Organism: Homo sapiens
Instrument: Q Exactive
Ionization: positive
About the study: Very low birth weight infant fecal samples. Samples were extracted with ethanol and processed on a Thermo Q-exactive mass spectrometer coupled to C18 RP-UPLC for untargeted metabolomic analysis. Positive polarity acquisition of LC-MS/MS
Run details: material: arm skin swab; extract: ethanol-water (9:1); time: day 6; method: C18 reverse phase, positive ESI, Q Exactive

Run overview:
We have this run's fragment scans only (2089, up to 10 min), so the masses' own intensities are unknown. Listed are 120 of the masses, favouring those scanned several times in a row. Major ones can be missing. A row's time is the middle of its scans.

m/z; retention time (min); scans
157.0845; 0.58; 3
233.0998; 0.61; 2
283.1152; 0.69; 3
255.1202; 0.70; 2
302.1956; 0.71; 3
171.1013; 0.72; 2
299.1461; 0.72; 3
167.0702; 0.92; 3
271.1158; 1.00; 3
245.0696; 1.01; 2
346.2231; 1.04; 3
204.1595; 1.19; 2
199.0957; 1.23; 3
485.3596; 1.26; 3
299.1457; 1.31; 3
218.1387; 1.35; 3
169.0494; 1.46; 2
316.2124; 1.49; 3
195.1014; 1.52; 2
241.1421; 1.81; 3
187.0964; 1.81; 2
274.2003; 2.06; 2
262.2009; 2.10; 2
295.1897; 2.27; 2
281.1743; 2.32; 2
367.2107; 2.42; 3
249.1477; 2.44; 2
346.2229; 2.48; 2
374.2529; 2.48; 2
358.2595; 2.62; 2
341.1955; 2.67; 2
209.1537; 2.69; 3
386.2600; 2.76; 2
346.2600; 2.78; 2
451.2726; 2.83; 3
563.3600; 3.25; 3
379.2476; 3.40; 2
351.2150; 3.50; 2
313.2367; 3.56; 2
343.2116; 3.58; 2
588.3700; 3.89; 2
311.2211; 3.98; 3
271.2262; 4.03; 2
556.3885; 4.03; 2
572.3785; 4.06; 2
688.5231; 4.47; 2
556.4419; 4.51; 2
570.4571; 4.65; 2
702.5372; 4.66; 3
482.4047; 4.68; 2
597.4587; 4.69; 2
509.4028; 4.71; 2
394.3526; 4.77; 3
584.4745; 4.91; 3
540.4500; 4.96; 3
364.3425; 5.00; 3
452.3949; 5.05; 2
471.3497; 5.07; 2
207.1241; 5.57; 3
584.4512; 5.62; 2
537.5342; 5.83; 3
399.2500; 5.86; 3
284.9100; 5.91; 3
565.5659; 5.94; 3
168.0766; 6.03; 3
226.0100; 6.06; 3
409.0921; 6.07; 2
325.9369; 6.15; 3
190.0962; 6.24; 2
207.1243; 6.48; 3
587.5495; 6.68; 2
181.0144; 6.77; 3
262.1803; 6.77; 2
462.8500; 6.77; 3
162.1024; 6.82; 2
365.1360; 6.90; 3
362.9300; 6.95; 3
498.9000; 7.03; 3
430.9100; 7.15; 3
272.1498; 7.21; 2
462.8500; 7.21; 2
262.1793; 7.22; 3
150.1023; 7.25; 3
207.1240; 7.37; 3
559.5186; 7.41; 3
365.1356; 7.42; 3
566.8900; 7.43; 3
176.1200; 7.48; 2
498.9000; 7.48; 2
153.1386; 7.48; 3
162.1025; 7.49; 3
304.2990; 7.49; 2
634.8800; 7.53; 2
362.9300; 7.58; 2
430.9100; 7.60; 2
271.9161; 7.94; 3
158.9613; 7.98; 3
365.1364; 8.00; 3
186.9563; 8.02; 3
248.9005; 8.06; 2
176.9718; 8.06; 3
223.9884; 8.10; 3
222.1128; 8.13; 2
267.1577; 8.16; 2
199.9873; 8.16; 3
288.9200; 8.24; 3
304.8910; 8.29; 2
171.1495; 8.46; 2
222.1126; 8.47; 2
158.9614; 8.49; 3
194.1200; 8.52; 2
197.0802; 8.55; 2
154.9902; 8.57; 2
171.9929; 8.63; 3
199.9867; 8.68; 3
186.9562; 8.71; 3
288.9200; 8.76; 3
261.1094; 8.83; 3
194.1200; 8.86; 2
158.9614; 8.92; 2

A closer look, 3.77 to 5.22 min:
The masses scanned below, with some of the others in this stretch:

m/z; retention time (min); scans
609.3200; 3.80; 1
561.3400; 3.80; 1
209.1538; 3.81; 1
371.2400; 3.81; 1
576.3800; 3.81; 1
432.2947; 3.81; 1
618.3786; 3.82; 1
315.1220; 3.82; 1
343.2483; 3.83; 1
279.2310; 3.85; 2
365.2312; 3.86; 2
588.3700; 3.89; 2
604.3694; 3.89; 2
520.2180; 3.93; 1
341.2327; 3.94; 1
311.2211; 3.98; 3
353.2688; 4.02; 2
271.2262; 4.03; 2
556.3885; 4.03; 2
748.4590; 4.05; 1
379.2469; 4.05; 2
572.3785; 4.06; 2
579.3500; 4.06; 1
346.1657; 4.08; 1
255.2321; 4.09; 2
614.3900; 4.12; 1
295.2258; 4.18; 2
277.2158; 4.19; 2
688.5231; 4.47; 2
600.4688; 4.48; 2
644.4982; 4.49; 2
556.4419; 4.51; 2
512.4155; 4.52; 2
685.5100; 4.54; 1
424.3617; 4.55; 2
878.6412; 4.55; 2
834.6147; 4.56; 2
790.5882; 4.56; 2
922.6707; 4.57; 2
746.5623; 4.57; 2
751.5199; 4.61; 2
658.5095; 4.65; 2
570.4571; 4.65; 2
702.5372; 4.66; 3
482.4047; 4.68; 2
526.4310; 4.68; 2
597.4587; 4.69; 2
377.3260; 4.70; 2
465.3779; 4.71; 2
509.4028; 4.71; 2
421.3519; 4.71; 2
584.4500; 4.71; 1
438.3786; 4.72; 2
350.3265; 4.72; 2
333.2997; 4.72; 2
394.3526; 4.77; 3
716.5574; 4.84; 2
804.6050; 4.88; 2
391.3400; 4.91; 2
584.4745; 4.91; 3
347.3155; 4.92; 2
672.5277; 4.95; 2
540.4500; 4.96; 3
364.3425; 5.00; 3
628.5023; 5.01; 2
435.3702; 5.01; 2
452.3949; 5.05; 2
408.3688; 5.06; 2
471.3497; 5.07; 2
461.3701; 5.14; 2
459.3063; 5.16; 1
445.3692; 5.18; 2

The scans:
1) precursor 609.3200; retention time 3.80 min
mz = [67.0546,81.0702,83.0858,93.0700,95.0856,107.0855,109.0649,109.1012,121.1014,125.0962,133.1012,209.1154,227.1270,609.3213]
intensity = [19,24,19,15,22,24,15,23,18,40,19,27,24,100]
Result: Likely formula C30H50O11 ([M+Na]+, ion C30H50NaO11+). This ion alone may not settle the call.
Peak formulas, by exact mass: 609.3213 precursor; 209.1154 C10H18NaO3+; 133.1012 C10H13+; 109.1012 C8H13+; 109.0649 C7H9O+; 107.0855 C8H11+; 95.0856 C7H11+; 93.0700 C7H9+; 83.0858 C6H11+; 81.0702 C6H9+; 67.0546 C5H7+

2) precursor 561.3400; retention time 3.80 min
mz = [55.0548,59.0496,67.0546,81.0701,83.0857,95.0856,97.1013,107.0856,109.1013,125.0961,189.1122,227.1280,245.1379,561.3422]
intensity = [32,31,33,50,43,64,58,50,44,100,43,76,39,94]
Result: Ion formula probably C30H50NaO8+. This ion alone may not settle the call.
Peak formulas, by exact mass: 561.3422 precursor; 227.1280 C12H19O4+; 189.1122 C9H17O4+; 109.1013 C8H13+; 107.0856 C8H11+; 97.1013 C7H13+; 95.0856 C7H11+; 83.0857 C6H11+; 81.0701 C6H9+; 67.0546 C5H7+; 59.0496 C3H7O+; 55.0548 C4H7+

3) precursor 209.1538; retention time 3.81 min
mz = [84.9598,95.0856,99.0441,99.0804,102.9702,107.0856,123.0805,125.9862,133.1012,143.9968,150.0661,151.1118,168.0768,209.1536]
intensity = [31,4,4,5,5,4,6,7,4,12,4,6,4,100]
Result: Likely formula C13H20O2 ([M+H]+, ion C13H21O2+).

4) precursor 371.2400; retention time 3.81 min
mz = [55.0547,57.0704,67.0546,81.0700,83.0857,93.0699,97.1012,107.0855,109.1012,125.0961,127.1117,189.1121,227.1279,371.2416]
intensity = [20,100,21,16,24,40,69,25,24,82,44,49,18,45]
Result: Ion formula probably C20H35O6+.
Peak formulas, by exact mass: 371.2416 precursor; 227.1279 C12H19O4+; 189.1121 C9H17O4+; 127.1117 C8H15O+; 109.1012 C8H13+; 107.0855 C8H11+; 97.1012 C7H13+; 93.0699 C7H9+; 83.0857 C6H11+; 81.0700 C6H9+; 67.0546 C5H7+; 57.0704 C4H9+; 55.0547 C4H7+

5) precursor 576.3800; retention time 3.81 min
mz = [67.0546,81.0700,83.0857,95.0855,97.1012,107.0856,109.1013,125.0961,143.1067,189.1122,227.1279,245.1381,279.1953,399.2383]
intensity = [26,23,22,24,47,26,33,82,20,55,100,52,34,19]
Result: By mass alone: 109.1013 C8H13+, 107.0856 C8H11+, 97.1012 C7H13+, 95.0855 C7H11+, 83.0857 C6H11+, 81.0700 C6H9+, 67.0546 C5H7+. No formula scored well. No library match.

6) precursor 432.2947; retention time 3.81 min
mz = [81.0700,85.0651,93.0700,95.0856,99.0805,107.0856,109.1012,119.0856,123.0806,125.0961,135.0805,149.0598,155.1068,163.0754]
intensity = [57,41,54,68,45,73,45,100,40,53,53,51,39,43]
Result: Ion formula probably C22H42NO7+.
Peak formulas, by exact mass: 163.0754 C10H11O2+; 155.1068 C9H15O2+; 149.0598 C9H9O2+; 135.0805 C9H11O+; 119.0856 C9H11+; 109.1012 C8H13+; 107.0856 C8H11+; 99.0805 C6H11O+; 95.0856 C7H11+; 93.0700 C7H9+; 85.0651 C5H9O+; 81.0700 C6H9+

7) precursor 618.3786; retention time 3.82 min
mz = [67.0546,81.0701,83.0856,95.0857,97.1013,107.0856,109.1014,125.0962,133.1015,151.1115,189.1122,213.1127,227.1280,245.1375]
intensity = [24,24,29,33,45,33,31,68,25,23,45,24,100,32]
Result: By mass alone: 133.1015 C10H13+, 109.1014 C8H13+, 107.0856 C8H11+, 97.1013 C7H13+, 95.0857 C7H11+, 83.0856 C6H11+, 81.0701 C6H9+, 67.0546 C5H7+. Candidate ion formulas, none certain: C38H52NO6+ 0.16. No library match.

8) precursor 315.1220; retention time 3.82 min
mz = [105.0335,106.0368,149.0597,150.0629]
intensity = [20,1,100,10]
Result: Likely Diethylene glycol dibenzoate, O=C(OCCOCCOC(=O)c1ccccc1)c1ccccc1 (C18H18O5, [M+H]+).
Chance of each structure for C18H18O5 [M+H]+: 84% Diethylene glycol dibenzoate, O=C(OCCOCCOC(=O)c1ccccc1)c1ccccc1; 16% other
Peak formulas, by exact mass: 149.0597 C9H9O2+; 105.0335 C7H5O+ benzoyl

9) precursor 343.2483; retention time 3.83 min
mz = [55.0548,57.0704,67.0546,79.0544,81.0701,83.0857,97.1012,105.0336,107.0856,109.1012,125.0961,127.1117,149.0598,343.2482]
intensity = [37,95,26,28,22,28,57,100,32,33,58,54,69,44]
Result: Likely formula C19H34O5 ([M+H]+, ion C19H35O5+).
Peak formulas, by exact mass: 343.2482 precursor; 149.0598 C9H9O2+; 127.1117 C8H15O+; 109.1012 C8H13+; 107.0856 C8H11+; 105.0336 C7H5O+; 97.1012 C7H13+; 83.0857 C6H11+; 81.0701 C6H9+; 79.0544 C6H7+; 67.0546 C5H7+; 57.0704 C4H9+; 55.0548 C4H7+

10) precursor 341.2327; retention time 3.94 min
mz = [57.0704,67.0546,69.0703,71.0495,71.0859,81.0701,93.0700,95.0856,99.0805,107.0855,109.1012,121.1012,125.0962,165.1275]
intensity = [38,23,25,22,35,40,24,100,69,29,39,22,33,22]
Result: Composition C19H33O5+; not identified further.
Peak formulas, by exact mass: 165.1275 C11H17O+; 109.1012 C8H13+; 107.0855 C8H11+; 99.0805 C6H11O+; 95.0856 C7H11+; 93.0700 C7H9+; 81.0701 C6H9+; 71.0859 C5H11+; 71.0495 C4H7O+; 69.0703 C5H9+; 67.0546 C5H7+; 57.0704 C4H9+

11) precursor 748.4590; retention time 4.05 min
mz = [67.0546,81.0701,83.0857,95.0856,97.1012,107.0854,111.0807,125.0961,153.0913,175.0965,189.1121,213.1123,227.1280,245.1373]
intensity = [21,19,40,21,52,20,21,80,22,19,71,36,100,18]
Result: By mass alone: 107.0854 C8H11+, 97.1012 C7H13+, 95.0856 C7H11+, 83.0857 C6H11+, 81.0701 C6H9+, 67.0546 C5H7+. Candidate ion formulas, none certain: C48H62NO6+ 0.08. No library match.

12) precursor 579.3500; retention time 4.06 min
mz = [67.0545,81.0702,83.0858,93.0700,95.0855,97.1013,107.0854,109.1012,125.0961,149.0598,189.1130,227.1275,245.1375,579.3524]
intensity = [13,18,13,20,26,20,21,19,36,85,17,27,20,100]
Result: Composition C30H52NaO9+; not identified further. This ion alone may not settle the call.
Peak formulas, by exact mass: 579.3524 precursor; 227.1275 C12H19O4+; 189.1130 C9H17O4+; 149.0598 C9H9O2+; 109.1012 C8H13+; 107.0854 C8H11+; 97.1013 C7H13+; 95.0855 C7H11+; 93.0700 C7H9+; 83.0858 C6H11+; 81.0702 C6H9+; 67.0545 C5H7+

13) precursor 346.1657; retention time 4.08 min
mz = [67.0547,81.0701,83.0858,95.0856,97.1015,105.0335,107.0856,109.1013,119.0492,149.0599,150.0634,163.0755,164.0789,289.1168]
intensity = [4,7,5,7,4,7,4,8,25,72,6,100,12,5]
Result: Likely formula C19H20O5 ([M+NH4]+, ion C19H24NO5+). Class: Benzene and substituted derivatives.
Chance of each structure for C19H20O5 [M+NH4]+: 39% 2-(2-benzoyloxyethoxy)ethyl 4-methylbenzoate, Cc1ccc(C(=O)OCCOCCOC(=O)c2ccccc2)cc1; 4% Cc1cccc(C(=O)OCCOCCOC(=O)c2ccccc2)c1 (in silico); 57% other
Peak formulas, by exact mass: 163.0755 C10H11O2+; 149.0599 C9H9O2+; 119.0492 C8H7O+; 109.1013 C8H13+; 107.0856 C8H11+; 105.0335 C7H5O+; 97.1015 C7H13+; 95.0856 C7H11+; 83.0858 C6H11+; 81.0701 C6H9+; 67.0547 C5H7+

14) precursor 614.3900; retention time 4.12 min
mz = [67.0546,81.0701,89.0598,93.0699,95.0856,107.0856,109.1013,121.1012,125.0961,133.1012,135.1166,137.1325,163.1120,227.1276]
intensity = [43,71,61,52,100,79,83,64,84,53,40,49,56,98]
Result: By mass alone: 137.1325 C10H17+, 135.1166 C10H15+, 133.1012 C10H13+, 109.1013 C8H13+, 107.0856 C8H11+, 95.0856 C7H11+, 93.0699 C7H9+, 89.0598 C4H9O2+, 81.0701 C6H9+, 67.0546 C5H7+. Possible markers: 89.0598 (polyethylene glycol unit). Candidate ion formulas, none certain: C32H56NO10+ 0.24. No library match.

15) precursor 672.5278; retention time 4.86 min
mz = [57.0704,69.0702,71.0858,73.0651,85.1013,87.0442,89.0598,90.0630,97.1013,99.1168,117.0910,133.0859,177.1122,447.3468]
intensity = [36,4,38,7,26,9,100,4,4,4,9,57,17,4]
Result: [M+NH4]+ of C34H70O11; a weak lead is CCCCCCCCCCCCCCOCCOCCOCCOCCOCCOCCOCCOCCOCCOCCO or something close to it.
Peak formulas, by exact mass: 177.1122 C8H17O4+; 133.0859 C6H13O3+; 117.0910 C6H13O2+; 99.1168 C7H15+; 97.1013 C7H13+; 89.0598 C4H9O2+; 87.0442 C4H7O2+; 85.1013 C6H13+; 73.0651 C4H9O+; 71.0858 C5H11+; 57.0704 C4H9+

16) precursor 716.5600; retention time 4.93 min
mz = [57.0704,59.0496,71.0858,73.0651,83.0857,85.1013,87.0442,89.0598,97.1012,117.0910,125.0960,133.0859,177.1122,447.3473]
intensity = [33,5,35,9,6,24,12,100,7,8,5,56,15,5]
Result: By mass alone: 97.1012 C7H13+, 89.0598 C4H9O2+, 87.0442 C4H7O2+, 85.1013 C6H13+, 83.0857 C6H11+, 71.0858 C5H11+, 57.0704 C4H9+. Possible markers: 89.0598 (polyethylene glycol unit). No formula scored well. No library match.

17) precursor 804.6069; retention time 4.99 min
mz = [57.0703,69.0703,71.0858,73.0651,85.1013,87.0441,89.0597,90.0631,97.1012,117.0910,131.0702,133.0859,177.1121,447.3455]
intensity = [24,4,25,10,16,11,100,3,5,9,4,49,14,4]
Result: [M+NH4]+ of C40H82O14; a weak lead is CCCCCCCCCCCCCCOCCOCCOCCOCCOCCOCCOCCOCCOCCOCCOCCOCCOCCO or something close to it.
Peak formulas, by exact mass: 177.1121 C8H17O4+; 133.0859 C6H13O3+; 131.0702 C6H11O3+; 117.0910 C6H13O2+; 97.1012 C7H13+; 89.0597 C4H9O2+; 87.0441 C4H7O2+; 85.1013 C6H13+; 73.0651 C4H9O+; 71.0858 C5H11+; 69.0703 C5H9+; 57.0703 C4H9+

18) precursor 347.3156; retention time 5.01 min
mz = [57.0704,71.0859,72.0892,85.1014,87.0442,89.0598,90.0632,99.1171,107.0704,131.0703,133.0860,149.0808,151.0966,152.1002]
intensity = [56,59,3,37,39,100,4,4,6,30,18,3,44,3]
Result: [M+H]+ of C20H42O4; a weak lead is 2-[2-(2-tetradecoxyethoxy)ethoxy]ethanol, CCCCCCCCCCCCCCOCCOCCOCCO or something close to it.
Peak formulas, by exact mass: 151.0966 C6H15O4+; 131.0703 C6H11O3+; 107.0704 C4H11O3+; 87.0442 C4H7O2+; 85.1014 C6H13+; 71.0859 C5H11+; 57.0704 C4H9+

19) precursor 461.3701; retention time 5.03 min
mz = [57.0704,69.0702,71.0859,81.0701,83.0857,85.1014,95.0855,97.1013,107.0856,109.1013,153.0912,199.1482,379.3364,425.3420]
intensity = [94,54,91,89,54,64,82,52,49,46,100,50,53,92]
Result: By mass alone: 109.1013 C8H13+, 107.0856 C8H11+, 97.1013 C7H13+, 95.0855 C7H11+, 85.1014 C6H13+, 83.0857 C6H11+, 81.0701 C6H9+, 71.0859 C5H11+, 69.0702 C5H9+, 57.0704 C4H9+. No formula scored well. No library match.

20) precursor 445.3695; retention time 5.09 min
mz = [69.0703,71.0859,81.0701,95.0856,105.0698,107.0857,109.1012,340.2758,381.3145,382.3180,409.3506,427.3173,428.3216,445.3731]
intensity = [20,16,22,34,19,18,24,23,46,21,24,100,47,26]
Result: Ion formula probably C29H49O3+. A better scan would help confirm this.
Peak formulas, by exact mass: 381.3145 C27H41O+; 340.2758 C24H36O+•; 109.1012 C8H13+; 107.0857 C8H11+; 105.0698 C8H9+; 95.0856 C7H11+; 81.0701 C6H9+; 71.0859 C5H11+; 69.0703 C5H9+

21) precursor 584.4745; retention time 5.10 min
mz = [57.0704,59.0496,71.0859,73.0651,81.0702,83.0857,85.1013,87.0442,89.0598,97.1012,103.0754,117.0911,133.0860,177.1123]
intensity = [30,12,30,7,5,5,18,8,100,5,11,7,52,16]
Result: [M+NH4]+ of C30H62O9; a weak lead is CCCCCCCCCCCCCCOCCOCCOCCOCCOCCOCCOCCOCCO or something close to it. Class: Organooxygen compounds.
Peak formulas, by exact mass: 177.1123 C8H17O4+; 133.0860 C6H13O3+; 117.0911 C6H13O2+; 103.0754 C5H11O2+; 97.1012 C7H13+; 89.0598 C4H9O2+; 87.0442 C4H7O2+; 85.1013 C6H13+; 83.0857 C6H11+; 81.0702 C6H9+; 73.0651 C4H9O+; 71.0859 C5H11+; 59.0496 C3H7O+; 57.0704 C4H9+

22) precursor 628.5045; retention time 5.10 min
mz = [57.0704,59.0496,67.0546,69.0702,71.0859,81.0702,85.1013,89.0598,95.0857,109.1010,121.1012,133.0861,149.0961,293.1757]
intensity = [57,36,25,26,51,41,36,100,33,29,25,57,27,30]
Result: Likely formula C32H66O10 ([M+NH4]+, ion C32H70NO10+). A better scan would help confirm this.
Chance of each structure for C32H66O10 [M+NH4]+: 16% CCCCCCCCCCCCCCOCCOCCOCCOCCOCCOCCOCCOCCOCCO; 10% CCCCCCCCCCCCOCC(C)OCC(C)OCCOCCOCCOCCOCCOCCOCCO; 74% other
Peak formulas, by exact mass: 293.1757 C17H25O4+; 149.0961 C10H13O+; 133.0861 C6H13O3+; 109.1010 C8H13+; 95.0857 C7H11+; 89.0598 C4H9O2+; 85.1013 C6H13+; 81.0702 C6H9+; 71.0859 C5H11+; 69.0702 C5H9+; 67.0546 C5H7+; 59.0496 C3H7O+; 57.0704 C4H9+

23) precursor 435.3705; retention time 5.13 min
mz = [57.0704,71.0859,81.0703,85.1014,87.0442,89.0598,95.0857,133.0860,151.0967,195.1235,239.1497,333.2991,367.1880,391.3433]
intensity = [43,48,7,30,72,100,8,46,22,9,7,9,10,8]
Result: Ion formula probably C24H51O6+.
Chance of each structure for C24H50O6 [M+H]+: 43% CCCCCCCCCCCCCCOCCOCCOCCOCCOCCO; 57% other
Peak formulas, by exact mass: 391.3433 C22H47O5+ loss of C2H4O; 333.2991 C19H41O4+; 239.1497 C10H23O6+; 195.1235 C8H19O5+; 151.0967 C6H15O4+; 95.0857 C7H11+; 87.0442 C4H7O2+; 85.1014 C6H13+; 81.0703 C6H9+; 71.0859 C5H11+; 57.0704 C4H9+

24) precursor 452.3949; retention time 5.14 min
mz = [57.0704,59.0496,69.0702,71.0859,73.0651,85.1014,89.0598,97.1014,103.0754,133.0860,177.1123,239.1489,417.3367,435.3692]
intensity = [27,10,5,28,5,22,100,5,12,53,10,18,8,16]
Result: Likely formula C24H50O6 ([M+NH4]+, ion C24H54NO6+). Class: Organooxygen compounds. A better scan would help confirm this.
Chance of each structure for C24H50O6 [M+NH4]+: 49% CCCCCCCCCCCCCCOCCOCCOCCOCCOCCO; 51% other
Peak formulas, by exact mass: 435.3692 C24H51O6+ loss of NH3; 239.1489 C10H23O6+; 103.0754 C5H11O2+; 97.1014 C7H13+; 85.1014 C6H13+; 73.0651 C4H9O+; 71.0859 C5H11+; 69.0702 C5H9+; 59.0496 C3H7O+; 57.0704 C4H9+

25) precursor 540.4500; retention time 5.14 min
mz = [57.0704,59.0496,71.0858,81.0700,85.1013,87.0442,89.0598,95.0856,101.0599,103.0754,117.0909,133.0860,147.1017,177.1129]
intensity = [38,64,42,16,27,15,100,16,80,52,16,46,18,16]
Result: Likely formula C28H58O8 ([M+NH4]+, ion C28H62NO8+).
Chance of each structure for C28H58O8 [M+NH4]+: 22% CCCCCCCCCCCCCOCCOCCOCCOCCOCCOCCOCCOC; 5% CCCCCCCCCCCCCCOCCOCCOCCOCCOCCOCCOCCO; 73% other
Peak formulas, by exact mass: 147.1017 C7H15O3+; 117.0909 C6H13O2+; 103.0754 C5H11O2+; 101.0599 C5H9O2+; 95.0856 C7H11+; 87.0442 C4H7O2+; 85.1013 C6H13+; 81.0700 C6H9+; 71.0858 C5H11+; 59.0496 C3H7O+; 57.0704 C4H9+

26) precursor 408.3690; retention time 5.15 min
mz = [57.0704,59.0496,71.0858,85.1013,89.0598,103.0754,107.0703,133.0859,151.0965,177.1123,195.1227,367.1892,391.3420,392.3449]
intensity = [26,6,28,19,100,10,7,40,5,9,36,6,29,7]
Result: [M+NH4]+ of C22H46O5; a weak lead is 2-[2-[2-(2-tetradecoxyethoxy)ethoxy]ethoxy]ethanol, CCCCCCCCCCCCCCOCCOCCOCCOCCO or something close to it.
Peak formulas, by exact mass: 391.3420 C22H47O5+ loss of NH3; 195.1227 C8H19O5+; 151.0965 C6H15O4+; 107.0703 C4H11O3+; 103.0754 C5H11O2+; 85.1013 C6H13+; 71.0858 C5H11+; 59.0496 C3H7O+; 57.0704 C4H9+

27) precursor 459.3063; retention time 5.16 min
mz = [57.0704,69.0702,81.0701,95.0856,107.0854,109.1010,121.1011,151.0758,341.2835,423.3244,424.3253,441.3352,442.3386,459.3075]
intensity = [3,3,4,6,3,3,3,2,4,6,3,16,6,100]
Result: By mass alone: 109.1010 C8H13+, 107.0854 C8H11+, 95.0856 C7H11+, 81.0701 C6H9+, 69.0702 C5H9+, 57.0704 C4H9+. No formula scored well. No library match.

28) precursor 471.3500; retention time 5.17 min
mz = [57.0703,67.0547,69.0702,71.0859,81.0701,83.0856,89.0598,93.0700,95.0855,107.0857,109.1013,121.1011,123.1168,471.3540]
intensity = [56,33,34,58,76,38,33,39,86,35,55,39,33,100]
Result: By mass alone: 123.1168 C9H15+, 109.1013 C8H13+, 107.0857 C8H11+, 95.0855 C7H11+, 93.0700 C7H9+, 89.0598 C4H9O2+, 83.0856 C6H11+, 81.0701 C6H9+, 71.0859 C5H11+, 69.0702 C5H9+, 67.0547 C5H7+, 57.0703 C4H9+. Possible markers: 89.0598 (polyethylene glycol unit). No formula scored well. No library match.

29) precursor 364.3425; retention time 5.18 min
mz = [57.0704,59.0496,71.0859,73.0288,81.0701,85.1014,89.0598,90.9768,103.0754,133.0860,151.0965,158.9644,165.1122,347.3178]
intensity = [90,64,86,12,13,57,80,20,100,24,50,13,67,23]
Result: Appears at about the same time as scan 18, and the two masses fit one molecule, C20H42O4, as [M+H]+ there and [M+NH4]+ here. Without that clue: [M+NH4]+ of C20H42O4; a weak lead is 1-[2-[2-(2-methoxyethoxy)ethoxy]ethoxy]tridecane, CCCCCCCCCCCCCOCCOCCOCCOC or something close to it. Class: Organooxygen compounds.
Peak formulas, by exact mass: 347.3178 C20H43O4+ loss of NH3; 165.1122 C7H17O4+; 151.0965 C6H15O4+; 103.0754 C5H11O2+; 85.1014 C6H13+; 81.0701 C6H9+; 73.0288 C3H5O2+; 71.0859 C5H11+; 59.0496 C3H7O+; 57.0704 C4H9+

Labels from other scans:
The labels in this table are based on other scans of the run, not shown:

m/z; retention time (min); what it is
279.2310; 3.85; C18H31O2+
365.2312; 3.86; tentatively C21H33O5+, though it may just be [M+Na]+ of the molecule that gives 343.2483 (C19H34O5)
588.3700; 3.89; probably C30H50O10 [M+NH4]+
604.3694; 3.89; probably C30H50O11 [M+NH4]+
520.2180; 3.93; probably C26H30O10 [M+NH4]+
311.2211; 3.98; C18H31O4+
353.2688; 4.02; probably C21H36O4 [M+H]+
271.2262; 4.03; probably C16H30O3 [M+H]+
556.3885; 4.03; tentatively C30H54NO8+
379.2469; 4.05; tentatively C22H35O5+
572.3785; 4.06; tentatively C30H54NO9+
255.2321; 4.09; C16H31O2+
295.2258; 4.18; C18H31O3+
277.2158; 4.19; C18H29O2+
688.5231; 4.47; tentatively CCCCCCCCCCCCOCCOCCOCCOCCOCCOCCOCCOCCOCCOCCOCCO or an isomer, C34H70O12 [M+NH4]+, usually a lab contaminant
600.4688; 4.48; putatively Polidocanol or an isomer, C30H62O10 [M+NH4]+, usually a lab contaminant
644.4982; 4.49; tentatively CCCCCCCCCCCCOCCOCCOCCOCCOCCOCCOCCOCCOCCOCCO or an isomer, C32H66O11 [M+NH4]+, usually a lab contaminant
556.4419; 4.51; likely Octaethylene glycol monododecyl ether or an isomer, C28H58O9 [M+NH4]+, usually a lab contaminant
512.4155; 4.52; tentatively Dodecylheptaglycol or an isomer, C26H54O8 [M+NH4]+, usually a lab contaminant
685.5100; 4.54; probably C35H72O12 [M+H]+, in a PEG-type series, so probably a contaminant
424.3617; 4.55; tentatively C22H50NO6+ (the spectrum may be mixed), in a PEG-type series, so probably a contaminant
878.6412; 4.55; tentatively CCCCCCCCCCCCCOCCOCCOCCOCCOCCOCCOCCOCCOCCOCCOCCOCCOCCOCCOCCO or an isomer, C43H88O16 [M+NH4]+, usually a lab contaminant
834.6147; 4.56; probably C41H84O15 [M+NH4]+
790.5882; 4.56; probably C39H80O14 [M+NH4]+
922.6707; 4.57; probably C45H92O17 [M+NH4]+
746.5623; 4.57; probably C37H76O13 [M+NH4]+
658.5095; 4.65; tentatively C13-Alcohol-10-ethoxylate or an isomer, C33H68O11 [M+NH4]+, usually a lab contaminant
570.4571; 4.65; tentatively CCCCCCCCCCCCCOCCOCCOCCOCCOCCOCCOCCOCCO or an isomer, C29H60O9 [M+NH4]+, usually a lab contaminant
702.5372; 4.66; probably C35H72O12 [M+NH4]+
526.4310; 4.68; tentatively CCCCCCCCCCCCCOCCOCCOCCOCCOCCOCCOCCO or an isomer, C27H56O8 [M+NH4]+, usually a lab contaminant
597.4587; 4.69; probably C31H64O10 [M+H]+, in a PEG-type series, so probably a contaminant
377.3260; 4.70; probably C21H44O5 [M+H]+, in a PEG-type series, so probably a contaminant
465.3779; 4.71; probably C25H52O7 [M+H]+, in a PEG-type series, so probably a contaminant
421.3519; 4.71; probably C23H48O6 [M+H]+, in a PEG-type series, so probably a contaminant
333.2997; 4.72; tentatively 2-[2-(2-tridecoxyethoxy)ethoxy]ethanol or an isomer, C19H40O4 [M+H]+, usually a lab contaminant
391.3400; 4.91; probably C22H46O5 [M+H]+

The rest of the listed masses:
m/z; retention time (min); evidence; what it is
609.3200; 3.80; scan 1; probably C30H50O11 [M+Na]+
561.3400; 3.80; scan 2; tentatively C30H50NaO8+
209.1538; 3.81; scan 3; probably C13H20O2 [M+H]+
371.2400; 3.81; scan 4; tentatively C20H35O6+
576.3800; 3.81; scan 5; unknown
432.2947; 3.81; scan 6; tentatively C22H42NO7+
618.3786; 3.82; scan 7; unknown
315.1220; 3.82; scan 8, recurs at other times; likely Diethylene glycol dibenzoate, C18H18O5 [M+H]+, usually a lab contaminant (perhaps background, or a peak's tail)
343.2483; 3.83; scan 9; probably C19H34O5 [M+H]+
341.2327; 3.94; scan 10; C19H33O5+
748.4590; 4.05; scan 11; unknown
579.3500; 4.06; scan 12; probably C30H52NaO9+
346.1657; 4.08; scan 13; probably C19H20O5 [M+NH4]+
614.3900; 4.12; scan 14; unknown
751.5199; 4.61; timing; probably [M+Na]+ of the molecule that gives 746.5623 (C37H76O13)
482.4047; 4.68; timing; probably [M+NH4]+ of the molecule that gives 465.3779 (C25H52O7), in a PEG-type series, so probably a contaminant
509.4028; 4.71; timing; probably [M+H]+ of the molecule that gives 526.4310 (tentatively CCCCCCCCCCCCCOCCOCCOCCOCCOCCOCCOCCO or an isomer), usually a lab contaminant
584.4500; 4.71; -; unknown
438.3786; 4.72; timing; probably [M+NH4]+ of the molecule that gives 421.3519 (C23H48O6), in a PEG-type series, so probably a contaminant
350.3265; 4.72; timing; probably [M+NH4]+ of the molecule that gives 333.2997 (tentatively 2-[2-(2-tridecoxyethoxy)ethoxy]ethanol or an isomer), usually a lab contaminant
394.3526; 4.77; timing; probably [M+NH4]+ of the molecule that gives 377.3260 (C21H44O5), in a PEG-type series, so probably a contaminant
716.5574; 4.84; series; likely an ethoxylated polymer, one of a series 44.026 Da apart in neutral mass
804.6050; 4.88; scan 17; tentatively CCCCCCCCCCCCCCOCCOCCOCCOCCOCCOCCOCCOCCOCCOCCOCCOCCOCCO or an isomer, C40H82O14 [M+NH4]+, usually a lab contaminant
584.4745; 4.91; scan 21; tentatively CCCCCCCCCCCCCCOCCOCCOCCOCCOCCOCCOCCOCCO or an isomer, C30H62O9 [M+NH4]+, usually a lab contaminant
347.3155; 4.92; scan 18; tentatively 2-[2-(2-tetradecoxyethoxy)ethoxy]ethanol or an isomer, C20H42O4 [M+H]+, usually a lab contaminant
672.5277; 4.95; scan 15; tentatively CCCCCCCCCCCCCCOCCOCCOCCOCCOCCOCCOCCOCCOCCOCCO or an isomer, C34H70O11 [M+NH4]+, usually a lab contaminant
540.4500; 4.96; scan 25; probably C28H58O8 [M+NH4]+, in a PEG-type series, so probably a contaminant
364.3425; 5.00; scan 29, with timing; tentatively 1-[2-[2-(2-methoxyethoxy)ethoxy]ethoxy]tridecane or an isomer, C20H42O4 [M+NH4]+, usually a lab contaminant, though it may just be [M+NH4]+ of the molecule that gives 347.3155 (tentatively 2-[2-(2-tetradecoxyethoxy)ethoxy]ethanol or an isomer), usually a lab contaminant
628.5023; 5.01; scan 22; probably C32H66O10 [M+NH4]+, in a PEG-type series, so probably a contaminant
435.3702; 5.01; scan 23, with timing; probably [M+H]+ of the molecule that gives 452.3949 (C24H50O6), in a PEG-type series, so probably a contaminant
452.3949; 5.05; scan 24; probably C24H50O6 [M+NH4]+, in a PEG-type series, so probably a contaminant
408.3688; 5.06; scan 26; tentatively 2-[2-[2-(2-tetradecoxyethoxy)ethoxy]ethoxy]ethanol or an isomer, C22H46O5 [M+NH4]+, usually a lab contaminant
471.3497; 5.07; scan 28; unknown
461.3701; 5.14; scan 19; unknown
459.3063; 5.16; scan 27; unknown
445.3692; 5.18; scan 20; tentatively C29H49O3+

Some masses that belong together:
- At 4.57 min, 2 masses probably come from one molecule, C37H76O13: 746.5623 [M+NH4]+ and 751.5199 [M+Na]+.
- At 4.68 min, 2 masses probably come from one molecule, tentatively CCCCCCCCCCCCCOCCOCCOCCOCCOCCOCCOCCO or an isomer (C27H56O8), usually a lab contaminant: 526.4310 [M+NH4]+ and 509.4028 [M+H]+.
- At 4.70 min, 2 masses probably come from one molecule, C21H44O5, in a PEG-type series, so probably a contaminant: 377.3260 [M+H]+ and 394.3526 [M+NH4]+.
- At 4.71 min, 2 masses probably come from one molecule, C25H52O7, in a PEG-type series, so probably a contaminant: 465.3779 [M+H]+ and 482.4047 [M+NH4]+.
- At 4.71 min, 2 masses probably come from one molecule, C23H48O6, in a PEG-type series, so probably a contaminant: 421.3519 [M+H]+ and 438.3786 [M+NH4]+.
- At 4.72 min, 2 masses probably come from one molecule, tentatively 2-[2-(2-tridecoxyethoxy)ethoxy]ethanol or an isomer (C19H40O4), usually a lab contaminant: 333.2997 [M+H]+ and 350.3265 [M+NH4]+.
- At 5.05 min, 2 masses probably come from one molecule, C24H50O6, in a PEG-type series, so probably a contaminant: 452.3949 [M+NH4]+ and 435.3702 [M+H]+.